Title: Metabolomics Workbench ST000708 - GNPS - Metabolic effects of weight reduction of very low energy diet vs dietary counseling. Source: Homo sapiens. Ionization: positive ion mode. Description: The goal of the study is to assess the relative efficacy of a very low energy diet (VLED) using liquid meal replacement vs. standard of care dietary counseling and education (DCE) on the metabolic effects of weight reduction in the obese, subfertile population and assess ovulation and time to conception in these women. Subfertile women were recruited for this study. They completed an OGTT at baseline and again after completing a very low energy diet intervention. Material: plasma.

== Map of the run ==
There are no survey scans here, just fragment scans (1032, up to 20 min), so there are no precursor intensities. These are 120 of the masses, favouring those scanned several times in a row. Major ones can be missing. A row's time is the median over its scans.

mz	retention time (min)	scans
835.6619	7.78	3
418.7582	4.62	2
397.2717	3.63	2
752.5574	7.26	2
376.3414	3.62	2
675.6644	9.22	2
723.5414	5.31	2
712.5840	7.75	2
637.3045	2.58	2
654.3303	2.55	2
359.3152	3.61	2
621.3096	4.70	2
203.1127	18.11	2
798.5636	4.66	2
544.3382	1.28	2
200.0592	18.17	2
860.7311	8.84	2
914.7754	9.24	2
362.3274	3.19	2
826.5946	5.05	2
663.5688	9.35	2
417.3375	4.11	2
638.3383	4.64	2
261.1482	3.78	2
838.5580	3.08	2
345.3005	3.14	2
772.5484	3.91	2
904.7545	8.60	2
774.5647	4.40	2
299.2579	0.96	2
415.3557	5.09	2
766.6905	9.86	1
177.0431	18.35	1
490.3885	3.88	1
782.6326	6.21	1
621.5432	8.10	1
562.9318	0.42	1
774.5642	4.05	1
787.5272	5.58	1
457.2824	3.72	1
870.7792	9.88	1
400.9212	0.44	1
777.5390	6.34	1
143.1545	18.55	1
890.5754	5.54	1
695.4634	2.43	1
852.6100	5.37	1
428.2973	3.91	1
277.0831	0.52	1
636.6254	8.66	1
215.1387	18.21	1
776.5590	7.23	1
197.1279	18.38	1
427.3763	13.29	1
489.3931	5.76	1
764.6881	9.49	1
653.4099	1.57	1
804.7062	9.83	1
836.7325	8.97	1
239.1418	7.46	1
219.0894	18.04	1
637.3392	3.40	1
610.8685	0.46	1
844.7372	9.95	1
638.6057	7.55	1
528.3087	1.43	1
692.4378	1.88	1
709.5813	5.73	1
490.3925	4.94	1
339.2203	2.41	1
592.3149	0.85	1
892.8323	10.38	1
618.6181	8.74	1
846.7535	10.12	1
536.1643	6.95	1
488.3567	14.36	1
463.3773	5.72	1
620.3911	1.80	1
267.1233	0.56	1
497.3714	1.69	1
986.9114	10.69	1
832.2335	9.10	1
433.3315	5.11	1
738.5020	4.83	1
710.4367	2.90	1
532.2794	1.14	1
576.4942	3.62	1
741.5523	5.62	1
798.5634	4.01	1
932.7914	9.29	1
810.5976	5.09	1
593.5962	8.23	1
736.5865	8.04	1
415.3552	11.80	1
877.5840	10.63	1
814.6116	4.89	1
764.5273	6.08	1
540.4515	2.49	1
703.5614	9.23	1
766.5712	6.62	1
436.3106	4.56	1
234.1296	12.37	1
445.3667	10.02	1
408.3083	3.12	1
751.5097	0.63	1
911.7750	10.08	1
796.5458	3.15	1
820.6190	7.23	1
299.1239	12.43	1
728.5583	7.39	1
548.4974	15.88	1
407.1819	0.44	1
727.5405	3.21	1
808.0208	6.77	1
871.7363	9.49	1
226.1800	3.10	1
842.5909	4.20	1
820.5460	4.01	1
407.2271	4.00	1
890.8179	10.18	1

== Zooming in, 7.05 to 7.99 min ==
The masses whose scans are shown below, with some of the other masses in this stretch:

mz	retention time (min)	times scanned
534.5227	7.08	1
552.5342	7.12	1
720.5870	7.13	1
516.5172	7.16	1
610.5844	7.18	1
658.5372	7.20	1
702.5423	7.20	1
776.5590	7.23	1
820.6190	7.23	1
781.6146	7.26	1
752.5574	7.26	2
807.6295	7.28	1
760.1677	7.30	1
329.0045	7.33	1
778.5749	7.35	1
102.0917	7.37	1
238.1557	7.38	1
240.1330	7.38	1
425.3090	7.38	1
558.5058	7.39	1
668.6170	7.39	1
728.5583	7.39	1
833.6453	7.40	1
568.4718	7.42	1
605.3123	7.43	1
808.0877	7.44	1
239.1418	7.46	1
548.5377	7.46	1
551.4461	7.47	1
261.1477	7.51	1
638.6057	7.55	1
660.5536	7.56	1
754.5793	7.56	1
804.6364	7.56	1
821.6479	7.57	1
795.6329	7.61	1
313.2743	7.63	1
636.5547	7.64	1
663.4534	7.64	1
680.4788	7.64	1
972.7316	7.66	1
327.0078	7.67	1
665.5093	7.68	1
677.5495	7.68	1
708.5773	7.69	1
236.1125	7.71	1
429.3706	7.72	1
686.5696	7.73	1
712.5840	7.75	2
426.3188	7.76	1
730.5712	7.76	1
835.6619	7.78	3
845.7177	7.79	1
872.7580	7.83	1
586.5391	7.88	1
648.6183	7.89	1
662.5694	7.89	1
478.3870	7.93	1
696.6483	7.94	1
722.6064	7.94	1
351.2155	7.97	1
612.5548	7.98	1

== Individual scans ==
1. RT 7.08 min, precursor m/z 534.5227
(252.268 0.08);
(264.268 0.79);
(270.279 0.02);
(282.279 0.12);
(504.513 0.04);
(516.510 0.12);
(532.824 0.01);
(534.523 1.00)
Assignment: Ion formula C35H68NO2+; adduct and structure open. Class: Sphingolipids.

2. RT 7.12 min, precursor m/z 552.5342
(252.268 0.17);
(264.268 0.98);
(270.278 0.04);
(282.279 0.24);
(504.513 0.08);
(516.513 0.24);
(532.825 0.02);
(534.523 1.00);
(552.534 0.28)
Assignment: [M+H]+ of Cer 18:1;O2/17:0, C35H69NO3 (rule-based lipid annotation).

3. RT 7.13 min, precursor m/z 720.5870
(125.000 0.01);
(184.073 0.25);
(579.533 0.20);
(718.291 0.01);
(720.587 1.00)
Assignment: C40H83NO7P+; most likely C40H82NO7P as [M+H]+. No structure assigned. Class: Glycerophospholipids.

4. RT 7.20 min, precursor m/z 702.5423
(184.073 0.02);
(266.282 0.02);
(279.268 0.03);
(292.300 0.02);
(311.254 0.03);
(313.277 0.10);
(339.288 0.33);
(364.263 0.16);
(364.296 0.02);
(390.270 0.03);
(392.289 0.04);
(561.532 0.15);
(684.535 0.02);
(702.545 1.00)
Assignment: C39H77NO7P+; most likely C39H76NO7P as [M+H]+. No structure assigned. Class: Glycerophospholipids.

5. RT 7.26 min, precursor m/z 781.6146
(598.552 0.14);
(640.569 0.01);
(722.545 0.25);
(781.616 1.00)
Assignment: C43H87N2NaO6P+; most likely C43H87N2O6P as [M+Na]+. No structure assigned. Class: Sphingolipids.

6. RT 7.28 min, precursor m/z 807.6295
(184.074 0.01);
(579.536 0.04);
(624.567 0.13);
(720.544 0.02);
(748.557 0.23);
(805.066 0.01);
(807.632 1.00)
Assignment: [M+Na]+ of SM 40:2;O2, C45H89N2O6P.

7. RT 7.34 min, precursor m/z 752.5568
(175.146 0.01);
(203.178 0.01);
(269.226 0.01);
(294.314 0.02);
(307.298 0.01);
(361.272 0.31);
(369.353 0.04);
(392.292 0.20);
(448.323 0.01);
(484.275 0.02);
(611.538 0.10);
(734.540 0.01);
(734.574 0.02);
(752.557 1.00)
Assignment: [M+H]+ of PE O-38:5, C43H78NO7P.

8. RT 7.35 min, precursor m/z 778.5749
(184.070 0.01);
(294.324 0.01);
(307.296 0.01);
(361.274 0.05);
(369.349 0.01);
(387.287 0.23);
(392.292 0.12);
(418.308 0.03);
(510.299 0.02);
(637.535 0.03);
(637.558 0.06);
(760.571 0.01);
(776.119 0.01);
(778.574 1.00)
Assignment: Tentatively the lipid PE O-40:6 (C45H80NO7P, [M+H]+).

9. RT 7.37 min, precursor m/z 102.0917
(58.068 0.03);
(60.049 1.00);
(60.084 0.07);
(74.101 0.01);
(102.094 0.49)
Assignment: Ion formula probably C5H12NO+. Much of the strong signal is not assigned to this ion.

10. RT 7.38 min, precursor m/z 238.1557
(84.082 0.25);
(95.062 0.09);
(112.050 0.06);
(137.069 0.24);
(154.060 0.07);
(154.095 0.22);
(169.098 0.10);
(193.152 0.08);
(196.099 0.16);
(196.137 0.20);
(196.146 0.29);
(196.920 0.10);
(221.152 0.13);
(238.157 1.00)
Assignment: Neutral losses: C2H2O to 196.146. Low-mass fragments fit 112.050 C4H6N3O+, 84.082 C5H10N+.

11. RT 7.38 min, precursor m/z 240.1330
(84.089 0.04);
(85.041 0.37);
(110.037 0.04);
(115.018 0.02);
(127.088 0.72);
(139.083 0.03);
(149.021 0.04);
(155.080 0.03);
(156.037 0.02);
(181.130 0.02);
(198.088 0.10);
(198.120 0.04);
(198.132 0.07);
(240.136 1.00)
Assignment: Ion formula probably C11H18N3O3+.

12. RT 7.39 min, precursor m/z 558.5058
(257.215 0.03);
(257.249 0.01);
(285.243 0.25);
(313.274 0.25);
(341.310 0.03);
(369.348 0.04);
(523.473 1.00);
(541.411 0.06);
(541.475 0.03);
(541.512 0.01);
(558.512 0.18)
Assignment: The fragments point to diacylglycerol: DG 14:0_16:0, C33H64O5, [M+NH4]+.

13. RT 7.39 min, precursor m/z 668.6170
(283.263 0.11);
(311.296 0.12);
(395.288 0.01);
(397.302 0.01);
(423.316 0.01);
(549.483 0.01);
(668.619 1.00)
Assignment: Ion formula C41H82NO5+; adduct and structure open.

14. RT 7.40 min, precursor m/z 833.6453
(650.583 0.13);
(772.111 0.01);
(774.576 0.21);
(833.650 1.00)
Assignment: Probably SM 42:3;O2, C47H91N2O6P, as [M+Na]+.

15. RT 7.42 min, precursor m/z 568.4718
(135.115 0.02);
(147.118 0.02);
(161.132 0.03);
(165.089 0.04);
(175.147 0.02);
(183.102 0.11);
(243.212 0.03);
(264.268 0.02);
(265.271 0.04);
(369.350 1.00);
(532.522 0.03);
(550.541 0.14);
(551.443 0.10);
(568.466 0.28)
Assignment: C37H62NO3+; most likely C37H58O3 as [M+NH4]+. No structure assigned. Class: Steroids and steroid derivatives.

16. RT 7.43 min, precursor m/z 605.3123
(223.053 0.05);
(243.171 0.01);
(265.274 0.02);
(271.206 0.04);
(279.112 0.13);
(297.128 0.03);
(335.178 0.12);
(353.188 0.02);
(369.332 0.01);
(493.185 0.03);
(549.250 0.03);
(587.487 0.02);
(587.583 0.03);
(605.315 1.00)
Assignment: C33H50O6P2, [M+H]+: Bis (2,4-di-tert-butylphenyl) pentaerythritol diphosphite or an isomer (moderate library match). c1(C(C)(C)C)cc(C(C)(C)C)ccc1OP1OCC2(COP(Oc3ccc(C(C)(C)C)cc3C(C)(C)C)OC2)CO1

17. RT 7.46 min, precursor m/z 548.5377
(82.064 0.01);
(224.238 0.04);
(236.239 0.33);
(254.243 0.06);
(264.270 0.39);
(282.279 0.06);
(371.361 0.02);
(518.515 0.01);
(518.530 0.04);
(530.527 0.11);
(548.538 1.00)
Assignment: ceramide; Cer 36:1;O2; C36H71NO3; [M+H-H2O]+.

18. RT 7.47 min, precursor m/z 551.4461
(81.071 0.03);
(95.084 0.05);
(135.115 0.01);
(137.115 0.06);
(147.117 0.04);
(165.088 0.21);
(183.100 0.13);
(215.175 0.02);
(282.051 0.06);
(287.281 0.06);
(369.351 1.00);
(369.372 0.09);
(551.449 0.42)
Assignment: Elutes with scan 15, and the two masses fit one molecule, C37H58O3, as [M+NH4]+ there and [M+H]+ here. The ion is then C37H59O3+.

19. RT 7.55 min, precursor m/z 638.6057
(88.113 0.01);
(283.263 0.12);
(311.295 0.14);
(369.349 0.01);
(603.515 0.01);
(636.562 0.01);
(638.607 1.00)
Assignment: Ion formula probably C40H80NO4+.

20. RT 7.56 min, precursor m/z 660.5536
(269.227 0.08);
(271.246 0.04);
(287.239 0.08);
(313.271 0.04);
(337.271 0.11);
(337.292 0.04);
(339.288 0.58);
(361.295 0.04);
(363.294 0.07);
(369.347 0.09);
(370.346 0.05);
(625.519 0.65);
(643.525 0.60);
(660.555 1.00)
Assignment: [M+NH4]+ of DG 18:1_20:4, C41H70O5 (rule-based lipid annotation). Chain lengths come from the fragments; sn-positions and double-bond positions are open.

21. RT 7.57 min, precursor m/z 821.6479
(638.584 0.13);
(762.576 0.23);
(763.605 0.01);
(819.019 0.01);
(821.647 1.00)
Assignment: C46H91N2NaO6P+; most likely C46H91N2O6P as [M+Na]+. No structure assigned.

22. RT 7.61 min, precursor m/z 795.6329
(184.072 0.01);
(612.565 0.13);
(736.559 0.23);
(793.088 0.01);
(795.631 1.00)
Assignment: C44H89N2NaO6P+; most likely C44H89N2O6P as [M+Na]+. No structure assigned. Class: Sphingolipids.

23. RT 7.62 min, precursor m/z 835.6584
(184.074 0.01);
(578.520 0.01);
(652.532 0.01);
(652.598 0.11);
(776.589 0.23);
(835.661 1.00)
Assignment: [M+Na]+ of SM 42:2;O2, C47H93N2O6P.

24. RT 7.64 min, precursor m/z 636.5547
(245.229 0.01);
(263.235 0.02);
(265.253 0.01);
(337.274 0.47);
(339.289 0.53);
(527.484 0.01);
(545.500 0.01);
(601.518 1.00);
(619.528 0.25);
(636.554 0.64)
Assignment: The fragments point to diacylglycerol: DG 18:1_18:2, C39H70O5, [M+NH4]+.

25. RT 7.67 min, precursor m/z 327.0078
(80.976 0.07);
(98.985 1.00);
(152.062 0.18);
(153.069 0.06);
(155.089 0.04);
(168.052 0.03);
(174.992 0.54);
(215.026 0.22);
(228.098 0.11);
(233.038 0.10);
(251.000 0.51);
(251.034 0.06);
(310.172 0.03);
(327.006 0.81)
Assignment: C9H19Cl3O4P+; most likely C9H18Cl3O4P as [M+H]+. No structure assigned.

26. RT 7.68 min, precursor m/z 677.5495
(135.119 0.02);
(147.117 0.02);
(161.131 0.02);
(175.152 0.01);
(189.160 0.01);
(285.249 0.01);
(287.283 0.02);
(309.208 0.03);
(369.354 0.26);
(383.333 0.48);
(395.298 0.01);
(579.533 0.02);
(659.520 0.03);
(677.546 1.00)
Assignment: Ion formula probably C45H73O4+. Class: Steroids and steroid derivatives.

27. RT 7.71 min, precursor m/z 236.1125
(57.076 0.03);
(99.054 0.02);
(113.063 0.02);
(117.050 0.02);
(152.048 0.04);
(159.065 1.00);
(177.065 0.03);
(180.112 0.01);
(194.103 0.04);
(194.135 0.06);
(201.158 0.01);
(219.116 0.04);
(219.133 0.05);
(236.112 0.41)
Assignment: [M+NH4]+ of C9H14O6; probably triacetin, CC(=O)OCC(COC(C)=O)OC(C)=O or a near isomer.
Ranked candidates for C9H14O6 [M+NH4]+: triacetin, CC(=O)OCC(COC(C)=O)OC(C)=O (0.39); none of these (0.61)

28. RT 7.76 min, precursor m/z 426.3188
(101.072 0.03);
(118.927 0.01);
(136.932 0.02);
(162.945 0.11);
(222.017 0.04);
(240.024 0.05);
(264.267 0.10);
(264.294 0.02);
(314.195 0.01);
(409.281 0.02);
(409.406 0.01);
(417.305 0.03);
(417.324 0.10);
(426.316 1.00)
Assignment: Neutral losses: C6H10O5 to 264.267. Low-mass fragments fit 101.072 C4H9N2O+.

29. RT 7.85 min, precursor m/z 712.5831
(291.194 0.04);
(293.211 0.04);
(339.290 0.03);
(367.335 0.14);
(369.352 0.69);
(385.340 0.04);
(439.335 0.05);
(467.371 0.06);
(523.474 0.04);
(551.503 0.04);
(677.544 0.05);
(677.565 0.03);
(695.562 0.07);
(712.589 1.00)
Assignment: Ion formula probably C45H78NO5+.
Ranked candidates for C45H74O5 [M+NH4]+: CCCCCC(O)C=CC1C(O)CC(O)C1CC=CCC(=O)OC1CCC2(C)C(=CCC3C2CCC2(C)C(C(C)CCCC(C)C)CCC32)C1 (0.21); none of these (0.79)

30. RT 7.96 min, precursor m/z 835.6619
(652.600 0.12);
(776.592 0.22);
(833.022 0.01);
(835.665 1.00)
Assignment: Probably SM 42:2;O2, C47H93N2O6P, as [M+Na]+.

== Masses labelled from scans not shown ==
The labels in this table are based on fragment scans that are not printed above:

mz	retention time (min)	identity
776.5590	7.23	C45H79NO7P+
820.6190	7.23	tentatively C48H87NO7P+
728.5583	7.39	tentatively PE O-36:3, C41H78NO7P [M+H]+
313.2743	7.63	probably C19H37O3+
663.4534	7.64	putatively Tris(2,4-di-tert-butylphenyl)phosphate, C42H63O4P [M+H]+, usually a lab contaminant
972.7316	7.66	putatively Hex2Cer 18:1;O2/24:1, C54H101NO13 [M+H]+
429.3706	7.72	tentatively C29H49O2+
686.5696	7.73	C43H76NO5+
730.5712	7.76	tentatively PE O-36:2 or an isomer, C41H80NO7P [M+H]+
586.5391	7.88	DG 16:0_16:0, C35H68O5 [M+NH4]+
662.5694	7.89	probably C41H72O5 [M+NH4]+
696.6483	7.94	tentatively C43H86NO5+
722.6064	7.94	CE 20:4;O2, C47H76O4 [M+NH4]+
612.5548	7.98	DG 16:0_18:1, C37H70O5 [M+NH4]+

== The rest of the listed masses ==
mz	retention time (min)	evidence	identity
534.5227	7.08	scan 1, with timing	probably [M+H-H2O]+ of the molecule that gives 552.5342 (Cer 18:1;O2/17:0)
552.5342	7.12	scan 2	Cer 18:1;O2/17:0, C35H69NO3 [M+H]+
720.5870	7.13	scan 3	probably C40H82NO7P [M+H]+
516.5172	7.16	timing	probably [M+H-2H2O]+ of the molecule that gives 552.5342 (Cer 18:1;O2/17:0)
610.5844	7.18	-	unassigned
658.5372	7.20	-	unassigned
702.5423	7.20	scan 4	probably C39H76NO7P [M+H]+
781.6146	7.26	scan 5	probably C43H87N2O6P [M+Na]+
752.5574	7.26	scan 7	PE O-38:5, C43H78NO7P [M+H]+
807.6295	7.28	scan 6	SM 40:2;O2, C45H89N2O6P [M+Na]+
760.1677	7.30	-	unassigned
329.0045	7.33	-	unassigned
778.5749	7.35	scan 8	tentatively PE O-40:6, C45H80NO7P [M+H]+
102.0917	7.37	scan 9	tentatively C5H12NO+ (the spectrum may be mixed)
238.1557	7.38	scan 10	unassigned
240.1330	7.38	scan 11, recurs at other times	tentatively C11H18N3O3+ (perhaps background, or a peak's tail)
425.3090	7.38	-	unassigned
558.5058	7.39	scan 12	DG 14:0_16:0, C33H64O5 [M+NH4]+
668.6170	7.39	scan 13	C41H82NO5+
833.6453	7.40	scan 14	likely SM 42:3;O2, C47H91N2O6P [M+Na]+
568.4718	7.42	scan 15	probably C37H58O3 [M+NH4]+
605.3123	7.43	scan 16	tentatively Bis (2,4-di-tert-butylphenyl) pentaerythritol diphosphite or an isomer, C33H50O6P2 [M+H]+, usually a lab contaminant
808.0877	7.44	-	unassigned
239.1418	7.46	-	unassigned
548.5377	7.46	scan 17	Cer 36:1;O2, C36H71NO3 [M+H-H2O]+
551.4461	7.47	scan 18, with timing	probably [M+H]+ of the molecule that gives 568.4718 (C37H58O3)
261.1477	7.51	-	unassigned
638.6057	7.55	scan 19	tentatively C40H80NO4+
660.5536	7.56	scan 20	DG 18:1_20:4, C41H70O5 [M+NH4]+
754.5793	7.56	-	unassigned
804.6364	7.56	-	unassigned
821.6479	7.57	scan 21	probably C46H91N2O6P [M+Na]+
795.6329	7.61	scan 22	probably C44H89N2O6P [M+Na]+
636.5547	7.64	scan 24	DG 18:1_18:2, C39H70O5 [M+NH4]+
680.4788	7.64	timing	probably [M+NH4]+ of the molecule that gives 663.4534 (putatively Tris(2,4-di-tert-butylphenyl)phosphate), usually a lab contaminant
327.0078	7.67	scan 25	probably C9H18Cl3O4P [M+H]+
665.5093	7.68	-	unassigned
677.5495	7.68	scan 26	tentatively C45H73O4+
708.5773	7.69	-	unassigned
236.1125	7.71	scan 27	likely triacetin or an isomer, C9H14O6 [M+NH4]+
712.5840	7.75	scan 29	tentatively C45H78NO5+
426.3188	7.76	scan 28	unassigned
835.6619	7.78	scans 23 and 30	SM 42:2;O2, C47H93N2O6P [M+Na]+
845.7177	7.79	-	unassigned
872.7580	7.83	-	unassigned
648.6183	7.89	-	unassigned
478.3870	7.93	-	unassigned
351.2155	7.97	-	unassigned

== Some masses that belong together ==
- At 7.12 min, 3 masses probably come from one molecule, Cer 18:1;O2/17:0 (C35H69NO3): 552.5342 [M+H]+, 534.5227 [M+H-H2O]+ and 516.5172 [M+H-2H2O]+.
- At 7.42 min, 2 masses probably come from one molecule, C37H58O3: 568.4718 [M+NH4]+ and 551.4461 [M+H]+.
- At 7.64 min, 2 masses probably come from one molecule, putatively Tris(2,4-di-tert-butylphenyl)phosphate (C42H63O4P), usually a lab contaminant: 663.4534 [M+H]+ and 680.4788 [M+NH4]+.